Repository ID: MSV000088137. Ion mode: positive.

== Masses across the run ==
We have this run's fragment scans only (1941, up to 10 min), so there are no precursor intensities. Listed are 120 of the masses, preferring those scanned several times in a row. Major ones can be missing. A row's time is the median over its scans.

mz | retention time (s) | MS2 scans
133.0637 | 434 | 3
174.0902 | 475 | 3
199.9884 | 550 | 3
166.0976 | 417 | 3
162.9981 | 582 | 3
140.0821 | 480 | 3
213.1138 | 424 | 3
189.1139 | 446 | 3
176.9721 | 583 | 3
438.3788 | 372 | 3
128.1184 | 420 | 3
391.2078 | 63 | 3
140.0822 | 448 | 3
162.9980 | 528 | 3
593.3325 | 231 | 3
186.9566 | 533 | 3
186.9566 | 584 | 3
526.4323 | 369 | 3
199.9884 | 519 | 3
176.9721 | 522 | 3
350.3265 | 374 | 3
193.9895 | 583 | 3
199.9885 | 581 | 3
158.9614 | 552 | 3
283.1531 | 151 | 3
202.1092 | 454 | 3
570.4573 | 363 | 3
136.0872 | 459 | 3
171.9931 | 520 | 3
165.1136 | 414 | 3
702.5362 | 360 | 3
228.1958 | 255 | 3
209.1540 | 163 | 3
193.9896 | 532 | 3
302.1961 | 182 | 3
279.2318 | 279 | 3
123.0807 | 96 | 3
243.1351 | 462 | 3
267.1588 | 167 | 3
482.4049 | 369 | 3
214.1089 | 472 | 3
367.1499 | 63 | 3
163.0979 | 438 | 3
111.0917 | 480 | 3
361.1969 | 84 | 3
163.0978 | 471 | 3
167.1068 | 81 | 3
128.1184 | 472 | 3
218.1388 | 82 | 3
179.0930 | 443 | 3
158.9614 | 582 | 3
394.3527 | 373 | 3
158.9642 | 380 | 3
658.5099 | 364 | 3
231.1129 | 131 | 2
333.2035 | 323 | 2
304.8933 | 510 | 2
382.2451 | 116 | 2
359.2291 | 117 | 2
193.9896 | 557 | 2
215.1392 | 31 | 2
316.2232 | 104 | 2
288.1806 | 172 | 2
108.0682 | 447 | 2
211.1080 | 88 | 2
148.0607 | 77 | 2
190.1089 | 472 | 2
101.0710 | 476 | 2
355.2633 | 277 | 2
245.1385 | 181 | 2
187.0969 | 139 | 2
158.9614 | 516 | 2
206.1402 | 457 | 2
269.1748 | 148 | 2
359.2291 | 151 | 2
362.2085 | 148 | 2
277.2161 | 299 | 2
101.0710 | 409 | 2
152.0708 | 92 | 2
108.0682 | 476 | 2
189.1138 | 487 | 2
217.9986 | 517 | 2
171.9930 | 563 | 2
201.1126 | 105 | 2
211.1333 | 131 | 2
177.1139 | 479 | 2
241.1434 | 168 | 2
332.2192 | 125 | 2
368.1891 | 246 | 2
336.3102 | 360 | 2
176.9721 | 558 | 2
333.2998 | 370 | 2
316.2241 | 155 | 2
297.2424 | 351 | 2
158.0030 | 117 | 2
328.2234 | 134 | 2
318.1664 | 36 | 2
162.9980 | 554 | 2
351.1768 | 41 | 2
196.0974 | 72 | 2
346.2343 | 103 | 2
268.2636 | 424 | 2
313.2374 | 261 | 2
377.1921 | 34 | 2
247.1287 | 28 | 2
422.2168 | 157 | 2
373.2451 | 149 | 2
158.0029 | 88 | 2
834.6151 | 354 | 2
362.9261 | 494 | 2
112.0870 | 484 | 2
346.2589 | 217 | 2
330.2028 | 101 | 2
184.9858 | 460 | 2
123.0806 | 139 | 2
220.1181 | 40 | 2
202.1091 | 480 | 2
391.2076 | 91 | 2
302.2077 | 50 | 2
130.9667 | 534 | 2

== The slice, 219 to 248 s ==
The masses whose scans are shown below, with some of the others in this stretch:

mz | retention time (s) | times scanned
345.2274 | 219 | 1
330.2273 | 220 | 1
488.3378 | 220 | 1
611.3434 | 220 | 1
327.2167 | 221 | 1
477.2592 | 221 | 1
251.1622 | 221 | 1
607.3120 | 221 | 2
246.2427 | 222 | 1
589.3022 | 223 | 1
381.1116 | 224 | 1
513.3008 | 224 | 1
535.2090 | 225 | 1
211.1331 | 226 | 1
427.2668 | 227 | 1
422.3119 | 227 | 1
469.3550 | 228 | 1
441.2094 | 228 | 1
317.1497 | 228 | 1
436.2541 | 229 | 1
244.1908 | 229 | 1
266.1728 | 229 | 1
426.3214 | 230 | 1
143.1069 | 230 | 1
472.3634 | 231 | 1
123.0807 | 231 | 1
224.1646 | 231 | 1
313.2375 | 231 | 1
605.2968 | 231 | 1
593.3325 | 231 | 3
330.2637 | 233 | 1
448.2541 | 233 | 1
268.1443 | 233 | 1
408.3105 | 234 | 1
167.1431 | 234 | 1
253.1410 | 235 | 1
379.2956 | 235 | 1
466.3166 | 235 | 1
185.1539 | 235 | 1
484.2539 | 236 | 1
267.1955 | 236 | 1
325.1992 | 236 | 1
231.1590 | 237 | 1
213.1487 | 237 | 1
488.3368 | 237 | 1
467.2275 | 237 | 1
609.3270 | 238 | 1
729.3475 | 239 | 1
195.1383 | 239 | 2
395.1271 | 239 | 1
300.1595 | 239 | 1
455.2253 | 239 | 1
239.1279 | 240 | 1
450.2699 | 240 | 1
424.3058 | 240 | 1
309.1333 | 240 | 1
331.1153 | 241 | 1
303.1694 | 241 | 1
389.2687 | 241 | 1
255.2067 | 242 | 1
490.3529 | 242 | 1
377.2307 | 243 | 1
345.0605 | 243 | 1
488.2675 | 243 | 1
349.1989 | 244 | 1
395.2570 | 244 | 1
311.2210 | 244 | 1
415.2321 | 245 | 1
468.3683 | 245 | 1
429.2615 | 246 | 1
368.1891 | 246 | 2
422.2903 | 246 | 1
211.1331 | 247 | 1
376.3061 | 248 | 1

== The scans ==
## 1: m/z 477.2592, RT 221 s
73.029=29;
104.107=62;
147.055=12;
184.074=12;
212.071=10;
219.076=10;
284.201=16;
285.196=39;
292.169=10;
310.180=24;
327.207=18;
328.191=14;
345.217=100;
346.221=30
C25H37N2O7+; most likely C25H36N2O7 as [M+H]+. No structure assigned.
Peaks:
  73.029 = C3H5O2+
  104.107 = C5H14NO+
  147.055 = C8H7N2O+
  212.071 = C13H10NO2+
  219.076 = C11H11N2O3+
  284.201 = C19H26NO+ (loss of C6H11NO6)
  285.196 = C18H25N2O+ (loss of C7H12O6)
  310.180 = C20H24NO2+ (loss of C5H13NO5)
  327.207 = C20H27N2O2+ (loss of C5H10O5)
  328.191 = C20H26NO3+ (loss of C5H11NO4)
  345.217 = C20H29N2O3+ (loss of C5H8O4)

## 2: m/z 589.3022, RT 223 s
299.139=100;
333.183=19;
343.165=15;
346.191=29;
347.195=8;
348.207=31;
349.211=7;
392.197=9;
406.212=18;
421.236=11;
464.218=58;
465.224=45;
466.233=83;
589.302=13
C33H41N4O6+; most likely C33H40N4O6 as [M+H]+. No structure assigned.
Peaks:
  299.139 = C17H19N2O3+
  333.183 = C21H23N3O+•
  343.165 = C19H23N2O4+
  346.191 = C22H24N3O+
  348.207 = C22H26N3O+
  392.197 = C23H26N3O3+ (loss of C10H15NO3)
  406.212 = C24H28N3O3+ (loss of C9H13NO3)
  464.218 = C26H30N3O5+ (loss of C7H11NO)
  466.233 = C26H32N3O5+ (loss of C7H9NO)
  589.302 = C33H41N4O6+ precursor

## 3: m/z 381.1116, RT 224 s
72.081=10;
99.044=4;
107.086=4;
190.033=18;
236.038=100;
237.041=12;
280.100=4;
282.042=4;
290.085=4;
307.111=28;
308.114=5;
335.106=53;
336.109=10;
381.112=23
C17H21N2O6S+; most likely C17H20N2O6S as [M+H]+. No structure assigned.
Peaks:
  72.081 = C4H10N+
  190.033 = C10H8NOS+ (loss of C7H13NO5)
  236.038 = C11H10NO3S+ (loss of C6H11NO3)
  280.100 = C14H18NO3S+ (loss of C3H3NO3)
  290.085 = C15H16NO3S+ (loss of C2H5NO3)
  307.111 = C15H19N2O3S+ (loss of C2H2O3)
  335.106 = C16H19N2O4S+ (loss of CH2O2)
  381.112 = C17H21N2O6S+ precursor

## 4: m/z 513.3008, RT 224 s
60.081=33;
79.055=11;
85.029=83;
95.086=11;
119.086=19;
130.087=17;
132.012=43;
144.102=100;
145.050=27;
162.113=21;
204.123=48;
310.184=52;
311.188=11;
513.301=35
Low-mass fragments fit 162.113 C7H16NO3+, 145.050 C6H9O4+, 144.102 C7H14NO2+, 130.087 C6H12NO2+, 119.086 C9H11+, 95.086 C7H11+, 85.029 C4H5O2+, 79.055 C6H7+, 60.081 C3H10N+. Commonly read as 85.029 (the acylcarnitine marker), though other structures fit. Candidate ion formulas, none certain: C26H45N2O6S+, score 0.09.

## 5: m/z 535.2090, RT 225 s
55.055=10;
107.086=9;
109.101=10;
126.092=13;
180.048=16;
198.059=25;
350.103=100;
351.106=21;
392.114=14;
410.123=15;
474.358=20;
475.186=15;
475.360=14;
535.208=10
Low-mass fragments fit 126.092 C7H12NO+, 109.101 C8H13+, 107.086 C8H11+, 55.055 C4H7+.

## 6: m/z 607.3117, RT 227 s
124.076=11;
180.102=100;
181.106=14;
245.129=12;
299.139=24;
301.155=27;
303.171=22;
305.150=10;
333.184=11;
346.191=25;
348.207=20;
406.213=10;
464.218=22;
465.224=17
C33H43N4O7+; most likely C33H42N4O7 as [M+H]+. No structure assigned.
Peaks:
  124.076 = C7H10NO+
  180.102 = C10H14NO2+
  245.129 = C14H17N2O2+
  299.139 = C17H19N2O3+
  301.155 = C17H21N2O3+
  303.171 = C17H23N2O3+
  305.150 = C16H21N2O4+
  346.191 = C22H24N3O+
  348.207 = C22H26N3O+
  406.213 = C24H28N3O3+
  464.218 = C26H30N3O5+ (loss of C7H13NO2)

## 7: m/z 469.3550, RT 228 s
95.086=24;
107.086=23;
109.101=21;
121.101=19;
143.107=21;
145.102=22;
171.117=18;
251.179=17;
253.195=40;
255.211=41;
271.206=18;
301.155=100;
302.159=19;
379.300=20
Low-mass fragments fit 171.117 C13H15+, 145.102 C11H13+, 143.107 C8H15O2+, 121.101 C9H13+, 109.101 C8H13+, 107.086 C8H11+, 95.086 C7H11+.

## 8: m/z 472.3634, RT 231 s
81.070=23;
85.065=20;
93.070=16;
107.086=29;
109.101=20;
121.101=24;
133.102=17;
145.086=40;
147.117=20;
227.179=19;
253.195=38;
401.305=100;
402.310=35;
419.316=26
C26H50NO6+; most likely C26H46O6 as [M+NH4]+. No structure assigned. Class: Steroids and steroid derivatives.
Peaks:
  81.070 = C6H9+
  85.065 = C5H9O+
  93.070 = C7H9+
  107.086 = C8H11+
  109.101 = C8H13+
  121.101 = C9H13+
  133.102 = C10H13+
  145.086 = C7H13O3+
  147.117 = C11H15+
  227.179 = C17H23+
  253.195 = C19H25+
  401.305 = C26H41O3+
  419.316 = C26H43O4+ (loss of 2 H2O + NH3)
Possible structures for C26H46O6 [M+NH4]+ (probability):
  27-Norcholestanehexol, CC(CCC(O)C(O)CO)C1CCC2C3C(O)CC4CC(O)CCC4(C)C3CC(O)C12C: 0.44
  not listed: 0.56

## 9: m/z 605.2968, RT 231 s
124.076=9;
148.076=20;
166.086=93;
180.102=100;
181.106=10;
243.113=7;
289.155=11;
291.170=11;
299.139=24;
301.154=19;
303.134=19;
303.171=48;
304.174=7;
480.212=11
C33H41N4O7+; most likely C33H40N4O7 as [M+H]+. No structure assigned.
Peaks:
  124.076 = C7H10NO+
  148.076 = C9H10NO+
  166.086 = C9H12NO2+
  180.102 = C10H14NO2+
  243.113 = C14H15N2O2+
  289.155 = C16H21N2O3+
  291.170 = C16H23N2O3+
  299.139 = C17H19N2O3+
  301.154 = C17H21N2O3+
  303.134 = C16H19N2O4+
  303.171 = C17H23N2O3+
  480.212 = C26H30N3O6+ (loss of C7H11NO)

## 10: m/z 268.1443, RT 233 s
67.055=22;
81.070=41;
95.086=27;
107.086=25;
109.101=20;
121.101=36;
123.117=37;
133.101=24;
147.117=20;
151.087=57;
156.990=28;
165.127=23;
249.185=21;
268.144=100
Low-mass fragments fit 147.117 C11H15+, 133.101 C10H13+, 123.117 C9H15+, 121.101 C9H13+, 107.086 C8H11+, 95.086 C7H11+, 81.070 C6H9+, 67.055 C5H7+. Candidate ion formulas, none certain: C16H18N3O+, score 0.39.

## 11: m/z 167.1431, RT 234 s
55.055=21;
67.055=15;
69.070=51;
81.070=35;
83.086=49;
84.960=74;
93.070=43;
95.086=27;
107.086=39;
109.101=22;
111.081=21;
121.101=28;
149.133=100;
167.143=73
The ion is C11H19O+.
Peaks:
  55.055 = C4H7+ (loss of C7H12O)
  67.055 = C5H7+ (loss of C6H12O)
  69.070 = C5H9+ (loss of C6H10O)
  81.070 = C6H9+ (loss of C5H10O)
  83.086 = C6H11+ (loss of C5H8O)
  93.070 = C7H9+ (loss of C4H10O)
  95.086 = C7H11+ (loss of C4H8O)
  107.086 = C8H11+ (loss of C3H8O)
  109.101 = C8H13+ (loss of C3H6O)
  111.081 = C7H11O+ (loss of C4H8)
  121.101 = C9H13+ (loss of C2H6O)
  149.133 = C11H17+ (loss of H2O)
  167.143 = C11H19O+ precursor

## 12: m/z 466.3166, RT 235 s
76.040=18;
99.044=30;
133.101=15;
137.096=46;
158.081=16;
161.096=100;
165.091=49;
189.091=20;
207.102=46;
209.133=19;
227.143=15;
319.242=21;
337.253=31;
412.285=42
[M+H]+ of C26H43NO6: glycocholic acid, CC(CCC(=O)NCC(=O)O)C1CCC2C3C(O)CC4CC(O)CCC4(C)C3CC(O)C12C, or an isomer much like it.
Peaks:
  76.040 = C2H6NO2+
  99.044 = C5H7O2+
  133.101 = C10H13+
  137.096 = C9H13O+
  158.081 = C7H12NO3+
  161.096 = C11H13O+
  165.091 = C10H13O2+
  189.091 = C12H13O2+
  207.102 = C12H15O3+
  209.133 = C16H17+
  227.143 = C16H19O+
  319.242 = C24H31+
  337.253 = C24H33O+
  412.285 = C26H38NO3+ (loss of 3 H2O)
Possible structures for C26H43NO6 [M+H]+ (probability):
  glycocholic acid, CC(CCC(=O)NCC(=O)O)C1CCC2C3C(O)CC4CC(O)CCC4(C)C3CC(O)C12C: 0.09
  CC(CCC(=O)NCC(=O)O)C1CCC2C3(O)CCC4CC(O)CCC4(C)C3CC(O)C12C: 0.07
  CC(CCC(=O)NCC(=O)O)C1CCC2C3CC(O)C4CC(O)CCC4(C)C3CC(O)C12C: 0.04
  not listed: 0.80

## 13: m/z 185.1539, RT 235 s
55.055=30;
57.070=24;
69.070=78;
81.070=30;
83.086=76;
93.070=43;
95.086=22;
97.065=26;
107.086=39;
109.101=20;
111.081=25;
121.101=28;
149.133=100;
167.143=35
The ion is C11H21O2+.
Peaks:
  55.055 = C4H7+ (loss of C7H14O2)
  57.070 = C4H9+ (loss of C7H12O2)
  69.070 = C5H9+ (loss of C6H12O2)
  81.070 = C6H9+ (loss of C5H12O2)
  83.086 = C6H11+ (loss of C5H10O2)
  93.070 = C7H9+
  95.086 = C7H11+ (loss of C4H10O2)
  97.065 = C6H9O+ (loss of C5H12O)
  107.086 = C8H11+
  109.101 = C8H13+ (loss of C3H8O2)
  111.081 = C7H11O+ (loss of C4H10O)
  121.101 = C9H13+
  149.133 = C11H17+ (loss of 2 H2O)
  167.143 = C11H19O+ (loss of H2O)

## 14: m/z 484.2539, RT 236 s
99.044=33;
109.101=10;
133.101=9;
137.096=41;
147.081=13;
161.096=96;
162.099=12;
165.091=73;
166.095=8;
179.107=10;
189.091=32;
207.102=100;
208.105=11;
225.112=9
C24H38NO9+; most likely C24H34O9 as [M+NH4]+. No structure assigned.
Peaks:
  99.044 = C5H7O2+
  109.101 = C8H13+
  133.101 = C10H13+
  137.096 = C9H13O+
  147.081 = C10H11O+
  161.096 = C11H13O+
  165.091 = C10H13O2+
  179.107 = C11H15O2+
  189.091 = C12H13O2+
  207.102 = C12H15O3+
  225.112 = C12H17O4+

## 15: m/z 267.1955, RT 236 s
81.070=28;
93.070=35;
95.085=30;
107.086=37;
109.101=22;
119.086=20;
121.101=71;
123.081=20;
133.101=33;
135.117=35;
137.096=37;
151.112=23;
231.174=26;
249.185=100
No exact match. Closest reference: FA 18:2;O3 ([M+H-2H2O]+ 293.2111), shifted by -26.0157 (-C2H2). (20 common, 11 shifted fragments) That gives C16H27O3+. The scaffold is a hypothesis.
Peaks:
  81.070 = C6H9+ (loss of C10H18O3)
  93.070 = C7H9+ (loss of C9H18O3)
  95.085 = C7H11+ (loss of C9H16O3)
  107.086 = C8H11+ (loss of C8H16O3)
  109.101 = C8H13+ (loss of C8H14O3)
  119.086 = C9H11+ (loss of C7H16O3)
  121.101 = C9H13+ (loss of C7H14O3)
  123.081 = C8H11O+ (loss of C8H16O2)
  133.101 = C10H13+ (loss of C6H14O3)
  135.117 = C10H15+ (loss of C6H12O3)
  137.096 = C9H13O+ (loss of C7H14O2)
  151.112 = C10H15O+ (loss of C6H12O2)
  231.174 = C16H23O+ (loss of 2 H2O)
  249.185 = C16H25O2+ (loss of H2O)

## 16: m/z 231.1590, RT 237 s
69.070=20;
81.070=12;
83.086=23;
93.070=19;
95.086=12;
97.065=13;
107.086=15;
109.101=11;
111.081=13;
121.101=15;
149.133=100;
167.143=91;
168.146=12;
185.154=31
The ion is C12H23O4+.
Peaks:
  69.070 = C5H9+ (loss of C7H14O4)
  81.070 = C6H9+ (loss of C6H14O4)
  83.086 = C6H11+ (loss of C6H12O4)
  93.070 = C7H9+
  95.086 = C7H11+ (loss of C5H12O4)
  97.065 = C6H9O+ (loss of C6H14O3)
  107.086 = C8H11+
  109.101 = C8H13+ (loss of C4H10O4)
  111.081 = C7H11O+ (loss of C5H12O3)
  121.101 = C9H13+
  149.133 = C11H17+
  167.143 = C11H19O+ (loss of CH2O2 + H2O)
  185.154 = C11H21O2+ (loss of CH2O2)

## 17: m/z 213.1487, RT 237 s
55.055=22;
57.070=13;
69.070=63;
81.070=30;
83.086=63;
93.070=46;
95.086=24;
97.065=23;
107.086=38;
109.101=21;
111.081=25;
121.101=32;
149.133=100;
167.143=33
[M+H-H2O]+ of Dodecanedioic acid (C12H22O4); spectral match. O=C(O)CCCCCCCCCCC(=O)O Branching and double-bond position are not determined by this spectrum.
Peaks:
  55.055 = C4H7+ (loss of C8H14O3)
  57.070 = C4H9+ (loss of C8H12O3)
  69.070 = C5H9+ (loss of C7H12O3)
  81.070 = C6H9+ (loss of C6H12O3)
  83.086 = C6H11+ (loss of C6H10O3)
  93.070 = C7H9+ (loss of C5H12O3)
  95.086 = C7H11+ (loss of C5H10O3)
  97.065 = C6H9O+ (loss of C6H12O2)
  107.086 = C8H11+ (loss of C4H10O3)
  109.101 = C8H13+ (loss of C4H8O3)
  111.081 = C7H11O+ (loss of C5H10O2)
  121.101 = C9H13+ (loss of C3H8O3)
  149.133 = C11H17+ (loss of CH2O2 + H2O)
  167.143 = C11H19O+ (loss of CH2O2)

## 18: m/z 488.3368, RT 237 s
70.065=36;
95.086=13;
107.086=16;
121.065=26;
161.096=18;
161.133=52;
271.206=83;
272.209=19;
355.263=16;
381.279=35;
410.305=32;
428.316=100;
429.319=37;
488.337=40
The ion is C29H46NO5+.
Peaks:
  70.065 = C4H8N+
  95.086 = C7H11+
  107.086 = C8H11+
  121.065 = C8H9O+
  161.096 = C11H13O+
  161.133 = C12H17+
  271.206 = C19H27O+
  355.263 = C24H35O2+ (loss of C5H11NO3)
  381.279 = C26H37O2+ (loss of C3H9NO3)
  410.305 = C27H40NO2+ (loss of C2H6O3)
  428.316 = C27H42NO3+ (loss of C2H4O2)
  488.337 = C29H46NO5+ precursor

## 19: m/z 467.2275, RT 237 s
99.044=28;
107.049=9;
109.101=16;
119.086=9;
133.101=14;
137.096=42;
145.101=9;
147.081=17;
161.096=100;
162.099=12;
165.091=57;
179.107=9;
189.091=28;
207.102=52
Appears at about the same time as scan 14, and the two masses fit one molecule, C24H34O9, as [M+NH4]+ there and [M+H]+ here. That would make the ion C24H35O9+.
Peaks:
  99.044 = C5H7O2+
  107.049 = C7H7O+
  109.101 = C8H13+
  119.086 = C9H11+
  133.101 = C10H13+
  137.096 = C9H13O+
  145.101 = C11H13+
  147.081 = C10H11O+
  161.096 = C11H13O+
  165.091 = C10H13O2+
  179.107 = C11H15O2+
  189.091 = C12H13O2+
  207.102 = C12H15O3+

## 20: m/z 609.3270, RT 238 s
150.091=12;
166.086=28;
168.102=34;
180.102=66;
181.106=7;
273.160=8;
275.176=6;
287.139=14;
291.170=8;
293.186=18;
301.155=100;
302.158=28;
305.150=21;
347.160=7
C33H45N4O7+; most likely C33H44N4O7 as [M+H]+. No structure assigned. Class: Tetrapyrroles and derivatives.
Peaks:
  150.091 = C9H12NO+
  166.086 = C9H12NO2+
  168.102 = C9H14NO2+
  180.102 = C10H14NO2+
  273.160 = C16H21N2O2+
  275.176 = C16H23N2O2+
  287.139 = C16H19N2O3+
  291.170 = C16H23N2O3+
  293.186 = C16H25N2O3+
  301.155 = C17H21N2O3+
  305.150 = C16H21N2O4+
  347.160 = C18H23N2O5+

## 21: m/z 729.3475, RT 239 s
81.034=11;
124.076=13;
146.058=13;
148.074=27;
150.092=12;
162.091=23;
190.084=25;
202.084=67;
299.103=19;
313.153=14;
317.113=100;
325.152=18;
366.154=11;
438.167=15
Low-mass fragments fit 150.092 C9H12NO+, 124.076 C7H10NO+, 81.034 C5H5O+.

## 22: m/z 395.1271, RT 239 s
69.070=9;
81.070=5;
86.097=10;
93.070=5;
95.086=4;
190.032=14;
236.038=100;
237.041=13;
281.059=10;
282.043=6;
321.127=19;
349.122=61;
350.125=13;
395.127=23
C18H23N2O6S+; most likely C18H22N2O6S as [M+H]+. No structure assigned. Class: Carboxylic acids and derivatives.
Peaks:
  69.070 = C5H9+
  81.070 = C6H9+
  86.097 = C5H12N+
  93.070 = C7H9+
  95.086 = C7H11+
  190.032 = C10H8NOS+
  236.038 = C11H10NO3S+ (loss of C7H13NO3)
  281.059 = C12H13N2O4S+ (loss of C6H10O2)
  282.043 = C12H12NO5S+ (loss of C6H11NO)
  321.127 = C16H21N2O3S+ (loss of C2H2O3)
  349.122 = C17H21N2O4S+ (loss of CH2O2)
  395.127 = C18H23N2O6S+ precursor

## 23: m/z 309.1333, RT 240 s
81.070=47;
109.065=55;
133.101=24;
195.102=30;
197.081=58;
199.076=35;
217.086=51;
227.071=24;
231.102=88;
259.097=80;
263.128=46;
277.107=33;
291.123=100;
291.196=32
C16H21O6+; most likely C16H20O6 as [M+H]+. No structure assigned.
Peaks:
  81.070 = C6H9+
  109.065 = C7H9O+
  133.101 = C10H13+ (loss of C6H8O6)
  195.102 = C11H15O3+ (loss of C5H6O3)
  197.081 = C10H13O4+ (loss of C6H8O2)
  199.076 = C13H11O2+
  217.086 = C13H13O3+ (loss of C3H8O3)
  227.071 = C14H11O3+
  231.102 = C14H15O3+ (loss of C2H6O3)
  259.097 = C15H15O4+
  263.128 = C15H19O4+ (loss of CH2O2)
  277.107 = C15H17O5+ (loss of CH4O)
  291.123 = C16H19O5+ (loss of H2O)
Possible structures for C16H20O6 [M+H]+ (probability):
  COC1=C(OC)C(=O)C(CC=C(C)CCC(=O)O)=C(C)C1=O: 0.10
  COC1=C(OC)C(=O)C(CCC2(C)CCC(=O)O2)=C(C)C1=O: 0.07
  COCC12C(=O)C(OC)=CC(=O)C1CC=C(C)C2CC(=O)O: 0.05
  not listed: 0.78

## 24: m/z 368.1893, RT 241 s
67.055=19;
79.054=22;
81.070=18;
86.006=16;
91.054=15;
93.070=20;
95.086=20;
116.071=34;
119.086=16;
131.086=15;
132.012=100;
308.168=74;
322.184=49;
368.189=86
C19H30NO4S+; most likely C19H29NO4S as [M+H]+. No structure assigned.
Peaks:
  67.055 = C5H7+
  79.054 = C6H7+
  81.070 = C6H9+
  86.006 = C3H4NS+
  91.054 = C7H7+
  93.070 = C7H9+
  95.086 = C7H11+
  116.071 = C5H10NO2+
  119.086 = C9H11+
  131.086 = C10H11+
  132.012 = C4H6NO2S+
  308.168 = C17H26NO2S+ (loss of C2H4O2)
  322.184 = C18H28NO2S+ (loss of CH2O2)
  368.189 = C19H30NO4S+ precursor

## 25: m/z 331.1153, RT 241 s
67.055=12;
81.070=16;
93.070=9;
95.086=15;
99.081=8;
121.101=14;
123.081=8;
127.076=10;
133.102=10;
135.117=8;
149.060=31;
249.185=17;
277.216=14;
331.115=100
Elutes with scan 23, and together they fit one molecule, C16H20O6, as [M+H]+ there and [M+Na]+ here. The ion is then C16H20NaO6+.
Peaks:
  67.055 = C5H7+
  81.070 = C6H9+
  93.070 = C7H9+
  95.086 = C7H11+
  99.081 = C6H11O+
  121.101 = C9H13+
  123.081 = C8H11O+
  127.076 = C7H11O2+
  133.102 = C10H13+ (loss of C6H7NaO6)
  135.117 = C10H15+ (loss of C6H5NaO6)
  149.060 = C9H9O2+ (loss of C7H11NaO4)
  331.115 = C16H20NaO6+ precursor

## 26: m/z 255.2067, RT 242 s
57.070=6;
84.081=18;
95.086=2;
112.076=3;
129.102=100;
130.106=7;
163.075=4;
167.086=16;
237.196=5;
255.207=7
The ion is C14H27N2O2+. Class: Carboxylic acids and derivatives.
Peaks:
  57.070 = C4H9+ (loss of C10H18N2O2)
  84.081 = C5H10N+ (loss of C9H17NO2)
  129.102 = C6H13N2O+ (loss of C8H14O)
  237.196 = C14H25N2O+ (loss of H2O)
  255.207 = C14H27N2O2+ precursor

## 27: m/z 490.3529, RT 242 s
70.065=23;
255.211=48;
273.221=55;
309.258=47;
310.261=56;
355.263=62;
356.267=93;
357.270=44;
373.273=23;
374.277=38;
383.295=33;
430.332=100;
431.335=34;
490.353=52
C29H48NO5+; most likely C29H47NO5 as [M+H]+. No structure assigned. Class: Steroids and steroid derivatives.
Peaks:
  70.065 = C4H8N+
  255.211 = C19H27+
  273.221 = C19H29O+
  309.258 = C23H33+ (loss of C6H15NO5)
  355.263 = C24H35O2+ (loss of C5H13NO3)
  373.273 = C24H37O3+ (loss of C5H11NO2)
  383.295 = C26H39O2+ (loss of C3H9NO3)
  430.332 = C27H44NO3+ (loss of C2H4O2)
  490.353 = C29H48NO5+ precursor

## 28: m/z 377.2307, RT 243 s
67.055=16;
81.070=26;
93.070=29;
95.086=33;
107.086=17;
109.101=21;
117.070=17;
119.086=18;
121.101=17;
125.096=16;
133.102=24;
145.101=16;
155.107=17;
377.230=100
Tentative composition C20H34NaO5+.
Peaks:
  67.055 = C5H7+
  81.070 = C6H9+
  93.070 = C7H9+
  95.086 = C7H11+
  107.086 = C8H11+
  109.101 = C8H13+
  117.070 = C9H9+
  119.086 = C9H11+
  121.101 = C9H13+
  125.096 = C8H13O+
  133.102 = C10H13+
  145.101 = C11H13+
  155.107 = C9H15O2+
  377.230 = C20H34NaO5+ precursor

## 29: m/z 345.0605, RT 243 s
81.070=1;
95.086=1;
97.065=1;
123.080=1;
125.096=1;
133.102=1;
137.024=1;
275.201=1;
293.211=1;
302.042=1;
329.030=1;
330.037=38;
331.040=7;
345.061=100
The ion is C17H13O8+.
Peaks:
  330.037 = C16H10O8+•
  345.061 = C17H13O8+ precursor

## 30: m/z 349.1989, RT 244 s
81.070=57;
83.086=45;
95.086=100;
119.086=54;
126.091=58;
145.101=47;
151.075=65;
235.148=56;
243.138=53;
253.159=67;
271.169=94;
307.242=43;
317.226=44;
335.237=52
The ion is C18H30NaO5+. This ion alone may not settle the call.
Peaks:
  81.070 = C6H9+
  83.086 = C6H11+
  95.086 = C7H11+
  119.086 = C9H11+
  145.101 = C11H13+
  151.075 = C9H11O2+ (loss of C9H19NaO3)
  243.138 = C16H19O2+
  253.159 = C18H21O+
  271.169 = C18H23O2+

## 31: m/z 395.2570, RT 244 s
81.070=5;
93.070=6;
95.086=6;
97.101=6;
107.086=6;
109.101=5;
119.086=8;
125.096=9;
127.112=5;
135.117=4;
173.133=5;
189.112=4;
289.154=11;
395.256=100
Low-mass fragments fit 173.133 C13H17+, 135.117 C10H15+, 127.112 C8H15O+, 125.096 C8H13O+, 119.086 C9H11+, 109.101 C8H13+, 107.086 C8H11+, 97.101 C7H13+, 95.086 C7H11+, 93.070 C7H9+, 81.070 C6H9+.

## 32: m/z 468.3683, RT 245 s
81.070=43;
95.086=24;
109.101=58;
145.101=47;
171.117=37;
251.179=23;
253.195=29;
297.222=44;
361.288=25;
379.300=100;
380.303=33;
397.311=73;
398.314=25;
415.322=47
C27H50NO5+; most likely C27H46O5 as [M+NH4]+. No structure assigned.
Peaks:
  81.070 = C6H9+
  95.086 = C7H11+
  109.101 = C8H13+
  145.101 = C11H13+
  171.117 = C13H15+
  251.179 = C19H23+
  253.195 = C19H25+
  379.300 = C27H39O+
  397.311 = C27H41O2+
  415.322 = C27H43O3+ (loss of 2 H2O + NH3)

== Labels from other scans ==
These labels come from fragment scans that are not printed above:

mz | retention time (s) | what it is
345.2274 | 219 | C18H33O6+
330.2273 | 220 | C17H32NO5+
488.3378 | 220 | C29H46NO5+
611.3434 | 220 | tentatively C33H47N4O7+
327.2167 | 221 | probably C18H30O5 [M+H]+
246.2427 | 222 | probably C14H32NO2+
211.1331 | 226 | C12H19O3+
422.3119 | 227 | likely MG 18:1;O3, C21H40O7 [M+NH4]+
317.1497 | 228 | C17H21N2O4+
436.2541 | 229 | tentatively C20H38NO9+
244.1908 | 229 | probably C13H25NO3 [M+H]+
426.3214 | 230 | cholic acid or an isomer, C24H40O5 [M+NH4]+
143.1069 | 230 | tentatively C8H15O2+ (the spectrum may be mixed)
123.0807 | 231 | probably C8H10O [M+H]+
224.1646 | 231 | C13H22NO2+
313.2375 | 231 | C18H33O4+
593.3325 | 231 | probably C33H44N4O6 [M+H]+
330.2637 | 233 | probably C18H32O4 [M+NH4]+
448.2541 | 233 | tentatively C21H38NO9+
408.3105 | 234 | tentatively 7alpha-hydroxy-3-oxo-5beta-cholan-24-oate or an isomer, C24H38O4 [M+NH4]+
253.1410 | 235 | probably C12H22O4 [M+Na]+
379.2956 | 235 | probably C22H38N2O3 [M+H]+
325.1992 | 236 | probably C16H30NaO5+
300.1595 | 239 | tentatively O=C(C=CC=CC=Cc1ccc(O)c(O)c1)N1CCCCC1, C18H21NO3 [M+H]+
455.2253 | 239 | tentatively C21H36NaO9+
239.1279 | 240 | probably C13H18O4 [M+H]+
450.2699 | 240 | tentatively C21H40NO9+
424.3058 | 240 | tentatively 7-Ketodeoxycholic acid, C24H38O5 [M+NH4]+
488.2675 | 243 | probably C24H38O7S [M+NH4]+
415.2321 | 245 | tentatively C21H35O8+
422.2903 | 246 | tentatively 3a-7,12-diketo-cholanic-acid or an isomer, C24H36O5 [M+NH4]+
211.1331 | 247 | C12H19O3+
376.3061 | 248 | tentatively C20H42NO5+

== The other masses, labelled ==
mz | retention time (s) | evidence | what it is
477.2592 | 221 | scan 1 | probably C25H36N2O7 [M+H]+
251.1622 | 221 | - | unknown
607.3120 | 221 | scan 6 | probably C33H42N4O7 [M+H]+
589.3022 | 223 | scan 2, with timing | probably [M+H-H2O]+ of the molecule that gives 607.3120 (C33H42N4O7)
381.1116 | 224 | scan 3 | probably C17H20N2O6S [M+H]+
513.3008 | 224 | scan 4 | unknown
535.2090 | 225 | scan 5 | unknown
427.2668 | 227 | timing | probably [M+Na]+ of the molecule that gives 422.3119 (likely MG 18:1;O3)
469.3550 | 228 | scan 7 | unknown
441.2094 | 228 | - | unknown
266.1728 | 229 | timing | probably [M+Na]+ of the molecule that gives 244.1908 (C13H25NO3)
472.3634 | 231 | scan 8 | probably C26H46O6 [M+NH4]+
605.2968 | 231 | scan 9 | probably C33H40N4O7 [M+H]+
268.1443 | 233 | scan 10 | unknown
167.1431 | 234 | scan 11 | C11H19O+
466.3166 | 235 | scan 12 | glycocholic acid or an isomer, C26H43NO6 [M+H]+
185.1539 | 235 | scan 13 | C11H21O2+
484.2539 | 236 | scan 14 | probably C24H34O9 [M+NH4]+
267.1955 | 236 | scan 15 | C16H27O3+
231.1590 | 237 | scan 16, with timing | probably [M+H]+ of the molecule that gives 213.1487 (putatively Dodecanedioic acid or an isomer)
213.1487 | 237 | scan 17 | putatively Dodecanedioic acid or an isomer, C12H22O4 [M+H-H2O]+
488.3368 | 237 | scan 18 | C29H46NO5+
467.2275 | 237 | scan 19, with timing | probably [M+H]+ of the molecule that gives 484.2539 (C24H34O9)
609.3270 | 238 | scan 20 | probably C33H44N4O7 [M+H]+
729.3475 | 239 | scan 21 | unknown
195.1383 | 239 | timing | probably [M+H-2H2O]+ of the molecule that gives 253.1410 (C12H22O4)
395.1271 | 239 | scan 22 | probably C18H22N2O6S [M+H]+
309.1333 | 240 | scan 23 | probably C16H20O6 [M+H]+
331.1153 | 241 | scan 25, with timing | probably [M+Na]+ of the molecule that gives 309.1333 (C16H20O6)
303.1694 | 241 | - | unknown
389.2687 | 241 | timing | probably [M+H-H2O]+ of the molecule that gives 424.3058 (tentatively 7-Ketodeoxycholic acid)
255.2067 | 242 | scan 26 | C14H27N2O2+
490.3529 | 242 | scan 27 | probably C29H47NO5 [M+H]+
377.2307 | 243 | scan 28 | tentatively C20H34NaO5+
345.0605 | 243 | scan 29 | C17H13O8+
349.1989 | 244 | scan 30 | probably C18H30NaO5+
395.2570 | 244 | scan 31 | unknown
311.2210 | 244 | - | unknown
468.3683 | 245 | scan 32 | probably C27H46O5 [M+NH4]+
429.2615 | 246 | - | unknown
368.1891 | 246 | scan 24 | probably C19H29NO4S [M+H]+

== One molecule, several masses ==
- At 221 s, 2 masses probably come from one molecule, C33H42N4O7: 607.3120 [M+H]+ and 589.3022 [M+H-H2O]+.
- At 227 s, 2 masses probably come from one molecule, likely MG 18:1;O3 (C21H40O7): 422.3119 [M+NH4]+ and 427.2668 [M+Na]+.
- At 229 s, 2 masses probably come from one molecule, C13H25NO3: 244.1908 [M+H]+ and 266.1728 [M+Na]+.
- At 235 s, 2 masses probably come from one molecule, C12H22O4: 253.1410 [M+Na]+ and 195.1383 [M+H-2H2O]+.
- At 236 s, 2 masses probably come from one molecule, C24H34O9: 484.2539 [M+NH4]+ and 467.2275 [M+H]+.
- At 237 s, 2 masses probably come from one molecule, putatively Dodecanedioic acid or an isomer (C12H22O4): 213.1487 [M+H-H2O]+ and 231.1590 [M+H]+.
- At 240 s, 2 masses probably come from one molecule, tentatively 7-Ketodeoxycholic acid (C24H38O5): 424.3058 [M+NH4]+ and 389.2687 [M+H-H2O]+.
- At 240 s, 2 masses probably come from one molecule, C16H20O6: 309.1333 [M+H]+ and 331.1153 [M+Na]+.